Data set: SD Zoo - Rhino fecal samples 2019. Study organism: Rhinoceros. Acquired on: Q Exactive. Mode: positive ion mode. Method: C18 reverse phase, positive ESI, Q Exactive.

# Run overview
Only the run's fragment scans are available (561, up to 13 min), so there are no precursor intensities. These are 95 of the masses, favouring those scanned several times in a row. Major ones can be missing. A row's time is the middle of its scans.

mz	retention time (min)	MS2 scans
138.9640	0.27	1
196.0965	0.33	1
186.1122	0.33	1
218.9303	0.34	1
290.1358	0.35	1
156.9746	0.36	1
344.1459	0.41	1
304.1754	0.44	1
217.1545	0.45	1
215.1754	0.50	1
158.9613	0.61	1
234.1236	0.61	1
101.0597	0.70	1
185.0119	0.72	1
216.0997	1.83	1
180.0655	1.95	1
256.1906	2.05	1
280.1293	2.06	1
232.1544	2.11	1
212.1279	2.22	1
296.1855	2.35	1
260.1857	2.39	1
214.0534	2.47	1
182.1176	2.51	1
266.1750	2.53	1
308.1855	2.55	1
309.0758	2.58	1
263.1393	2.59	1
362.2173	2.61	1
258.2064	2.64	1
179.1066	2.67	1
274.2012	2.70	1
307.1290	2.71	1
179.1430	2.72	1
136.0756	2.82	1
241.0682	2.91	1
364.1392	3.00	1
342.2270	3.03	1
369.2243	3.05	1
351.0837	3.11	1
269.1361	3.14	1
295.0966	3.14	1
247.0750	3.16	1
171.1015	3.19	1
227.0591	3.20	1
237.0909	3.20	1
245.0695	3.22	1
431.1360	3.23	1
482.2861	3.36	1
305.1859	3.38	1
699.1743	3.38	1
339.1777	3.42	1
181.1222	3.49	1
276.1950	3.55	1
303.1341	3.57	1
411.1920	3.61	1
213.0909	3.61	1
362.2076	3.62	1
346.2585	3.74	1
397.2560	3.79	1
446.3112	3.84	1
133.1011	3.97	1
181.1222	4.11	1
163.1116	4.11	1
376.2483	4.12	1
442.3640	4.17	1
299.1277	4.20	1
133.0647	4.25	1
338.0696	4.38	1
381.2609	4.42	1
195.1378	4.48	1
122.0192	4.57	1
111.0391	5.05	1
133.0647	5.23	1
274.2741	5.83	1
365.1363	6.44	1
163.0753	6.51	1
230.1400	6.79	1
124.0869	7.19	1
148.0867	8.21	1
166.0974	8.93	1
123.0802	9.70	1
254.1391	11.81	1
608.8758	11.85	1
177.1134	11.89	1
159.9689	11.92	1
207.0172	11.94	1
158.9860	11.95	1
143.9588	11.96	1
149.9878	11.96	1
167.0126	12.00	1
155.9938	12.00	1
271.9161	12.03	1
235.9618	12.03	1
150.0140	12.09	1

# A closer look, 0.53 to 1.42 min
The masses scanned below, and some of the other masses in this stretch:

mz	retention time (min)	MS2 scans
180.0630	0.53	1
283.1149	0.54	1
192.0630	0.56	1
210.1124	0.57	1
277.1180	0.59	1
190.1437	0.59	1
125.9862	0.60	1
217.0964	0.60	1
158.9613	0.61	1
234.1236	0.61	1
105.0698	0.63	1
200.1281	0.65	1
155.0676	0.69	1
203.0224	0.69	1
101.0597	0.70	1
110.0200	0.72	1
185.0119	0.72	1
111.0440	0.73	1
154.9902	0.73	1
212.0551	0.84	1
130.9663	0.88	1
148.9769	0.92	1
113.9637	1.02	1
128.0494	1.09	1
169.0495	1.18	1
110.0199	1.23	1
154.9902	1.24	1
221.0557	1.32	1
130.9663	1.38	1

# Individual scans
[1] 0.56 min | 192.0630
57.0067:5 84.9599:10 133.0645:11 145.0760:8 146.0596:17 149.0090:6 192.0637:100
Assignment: Composition C8H11NNaO3+; not identified further. Another ion of the same compound would help confirm this.

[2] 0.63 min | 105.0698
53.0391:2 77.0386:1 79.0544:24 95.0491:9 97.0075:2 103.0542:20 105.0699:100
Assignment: Composition C8H9+; not identified further.

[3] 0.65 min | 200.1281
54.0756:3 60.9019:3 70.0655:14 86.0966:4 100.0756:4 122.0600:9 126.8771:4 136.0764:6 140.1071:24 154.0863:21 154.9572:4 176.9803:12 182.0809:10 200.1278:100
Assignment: Likely formula C10H17NO3 ([M+H]+, ion C10H18NO3+). Estimated probability 0.74.
Peak assignments: 70.0655 = C4H8N+ loss of C6H10O3 | 86.0966 = C5H12N+ loss of C5H6O3 | 100.0756 = C5H10NO+ loss of C5H8O2 | 122.0600 = C7H8NO+ | 136.0764 = C8H10NO+ | 140.1071 = C8H14NO+ loss of C2H4O2 | 154.0863 = C8H12NO2+ loss of C2H6O | 200.1278 = C10H18NO3+ (precursor)

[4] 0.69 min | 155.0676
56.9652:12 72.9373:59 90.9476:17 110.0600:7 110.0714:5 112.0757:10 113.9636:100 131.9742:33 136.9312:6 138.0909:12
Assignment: By mass alone: 110.0714 C5H8N3+, 110.0600 C6H8NO+. No formula scored well. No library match.

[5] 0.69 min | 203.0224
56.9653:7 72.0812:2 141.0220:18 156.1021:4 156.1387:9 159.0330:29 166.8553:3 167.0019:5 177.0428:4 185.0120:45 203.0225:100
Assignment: Likely calcium adduct ion: CaC6H11O5+. Estimated probability 0.80.

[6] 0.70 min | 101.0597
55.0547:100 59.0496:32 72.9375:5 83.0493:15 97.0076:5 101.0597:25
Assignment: Tentatively 5-valerolactone, O=C1CCCCO1 (C5H8O2, [M+H]+). Estimated probability 0.64. Likely class: Lactones.
Chance of each structure for C5H8O2 [M+H]+: 5-valerolactone, O=C1CCCCO1 0.64 | Gamma-Valerolactone, CC1CCC(=O)O1 0.05 | other 0.31
Peak assignments: 55.0547 = C4H7+ loss of CH2O2 | 59.0496 = C3H7O+ loss of C2H2O | 83.0493 = C5H7O+ loss of H2O | 101.0597 = C5H9O2+ (precursor)

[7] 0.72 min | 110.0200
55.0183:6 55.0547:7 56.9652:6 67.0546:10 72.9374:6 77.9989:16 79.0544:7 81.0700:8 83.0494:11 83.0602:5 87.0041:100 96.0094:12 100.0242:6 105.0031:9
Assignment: Likely inorganic or metal-containing ion. A better scan would help confirm this. Estimated probability 0.89.

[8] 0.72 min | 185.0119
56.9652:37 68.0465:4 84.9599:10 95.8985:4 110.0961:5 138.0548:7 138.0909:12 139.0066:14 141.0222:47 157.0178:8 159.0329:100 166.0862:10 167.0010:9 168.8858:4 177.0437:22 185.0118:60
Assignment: Likely calcium adduct ion: CaC6H9O4+. Estimated probability 0.71.

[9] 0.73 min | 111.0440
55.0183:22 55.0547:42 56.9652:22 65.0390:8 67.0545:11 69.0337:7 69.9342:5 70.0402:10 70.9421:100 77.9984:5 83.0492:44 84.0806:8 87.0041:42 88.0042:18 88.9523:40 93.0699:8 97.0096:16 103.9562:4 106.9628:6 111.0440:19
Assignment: Composition C6H7O2+; not identified further.

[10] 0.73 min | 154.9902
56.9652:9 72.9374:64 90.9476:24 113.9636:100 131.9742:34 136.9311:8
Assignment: Likely inorganic or metal-containing ion. Estimated probability 0.80.

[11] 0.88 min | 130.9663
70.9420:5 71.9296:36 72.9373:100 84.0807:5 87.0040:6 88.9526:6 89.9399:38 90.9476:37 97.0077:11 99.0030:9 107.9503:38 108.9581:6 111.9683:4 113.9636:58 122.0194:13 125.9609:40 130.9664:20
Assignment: Likely inorganic or metal-containing ion. Estimated probability 0.80.

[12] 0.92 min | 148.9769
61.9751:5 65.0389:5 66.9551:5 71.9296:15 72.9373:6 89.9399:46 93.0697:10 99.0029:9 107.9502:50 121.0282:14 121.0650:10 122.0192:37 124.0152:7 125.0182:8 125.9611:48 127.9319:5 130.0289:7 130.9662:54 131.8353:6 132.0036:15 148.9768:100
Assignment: Likely inorganic or metal-containing ion. Estimated probability 0.80.

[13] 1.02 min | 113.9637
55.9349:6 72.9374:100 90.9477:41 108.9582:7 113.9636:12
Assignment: Likely inorganic or metal-containing ion. Estimated probability 0.80.

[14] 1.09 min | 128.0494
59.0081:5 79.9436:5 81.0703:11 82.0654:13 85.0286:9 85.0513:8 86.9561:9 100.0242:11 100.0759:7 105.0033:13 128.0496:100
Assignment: Tentative composition C9H6N+. Another ion of the same compound would help confirm this.

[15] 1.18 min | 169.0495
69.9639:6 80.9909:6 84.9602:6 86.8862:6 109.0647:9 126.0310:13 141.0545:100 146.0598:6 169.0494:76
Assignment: Likely formula C8H8O4 ([M+H]+, ion C8H9O4+). Estimated probability 0.90.
Chance of each structure for C8H8O4 [M+H]+: 3-methoxy-6-methylcyclohex-5-ene-1,2,4-trione, COC1C(=O)C=C(C)C(=O)C1=O 0.20 | 3-hydroxy-4-methoxy-6-oxocyclohexa-2,4-diene-1-carbaldehyde, COC1=CC(=O)C(C=O)C=C1O 0.05 | 2,5-dihydroxy-3-methoxybenzaldehyde, COc1cc(O)cc(C=O)c1O 0.03 | other 0.72
Peak assignments: 126.0310 = C6H6O3+• | 141.0545 = C7H9O3+ loss of CO | 169.0494 = C8H9O4+ (precursor)

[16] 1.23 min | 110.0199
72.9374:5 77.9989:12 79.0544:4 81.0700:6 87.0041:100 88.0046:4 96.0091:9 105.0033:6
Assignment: Likely inorganic or metal-containing ion. A better scan would help confirm this. Estimated probability 0.89.

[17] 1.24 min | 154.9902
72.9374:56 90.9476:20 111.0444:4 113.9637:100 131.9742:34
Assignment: Likely inorganic or metal-containing ion. Estimated probability 0.80.

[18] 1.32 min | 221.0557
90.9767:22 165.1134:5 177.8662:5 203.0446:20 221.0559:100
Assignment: Tentative composition C10H9N2O4+. A better scan would help confirm this.

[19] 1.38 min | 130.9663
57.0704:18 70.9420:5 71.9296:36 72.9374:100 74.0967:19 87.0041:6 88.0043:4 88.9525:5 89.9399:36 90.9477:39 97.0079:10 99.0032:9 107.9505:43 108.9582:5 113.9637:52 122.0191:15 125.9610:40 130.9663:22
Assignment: Likely inorganic or metal-containing ion. Estimated probability 0.80.

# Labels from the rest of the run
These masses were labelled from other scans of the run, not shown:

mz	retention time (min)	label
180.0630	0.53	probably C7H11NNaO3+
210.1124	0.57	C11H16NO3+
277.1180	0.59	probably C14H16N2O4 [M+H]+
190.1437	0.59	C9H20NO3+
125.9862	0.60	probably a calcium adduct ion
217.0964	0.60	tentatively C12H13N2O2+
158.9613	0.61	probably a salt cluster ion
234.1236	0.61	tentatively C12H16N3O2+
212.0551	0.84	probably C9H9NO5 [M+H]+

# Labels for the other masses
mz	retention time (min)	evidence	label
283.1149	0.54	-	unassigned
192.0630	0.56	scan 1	probably C8H11NNaO3+
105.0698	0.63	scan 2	probably C8H9+
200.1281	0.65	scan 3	probably C10H17NO3 [M+H]+
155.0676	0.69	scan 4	unassigned
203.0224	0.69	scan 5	probably a calcium adduct ion
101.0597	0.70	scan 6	tentatively 5-valerolactone, C5H8O2 [M+H]+
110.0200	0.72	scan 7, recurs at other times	probably an inorganic or metal-containing ion (perhaps background, or a peak's tail)
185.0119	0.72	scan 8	probably a calcium adduct ion
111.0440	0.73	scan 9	probably C6H7O2+
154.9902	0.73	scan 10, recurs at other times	probably an inorganic or metal-containing ion (perhaps background, or a peak's tail)
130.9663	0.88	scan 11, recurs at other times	probably an inorganic or metal-containing ion (perhaps background, or a peak's tail)
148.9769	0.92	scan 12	probably an inorganic or metal-containing ion
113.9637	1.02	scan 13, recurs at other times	probably an inorganic or metal-containing ion (perhaps background, or a peak's tail)
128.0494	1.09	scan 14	tentatively C9H6N+
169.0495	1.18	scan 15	probably C8H8O4 [M+H]+
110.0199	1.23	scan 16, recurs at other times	probably an inorganic or metal-containing ion (perhaps background, or a peak's tail)
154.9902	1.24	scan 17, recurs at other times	probably an inorganic or metal-containing ion (perhaps background, or a peak's tail)
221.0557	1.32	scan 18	tentatively C10H9N2O4+
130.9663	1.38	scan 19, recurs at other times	probably an inorganic or metal-containing ion (perhaps background, or a peak's tail)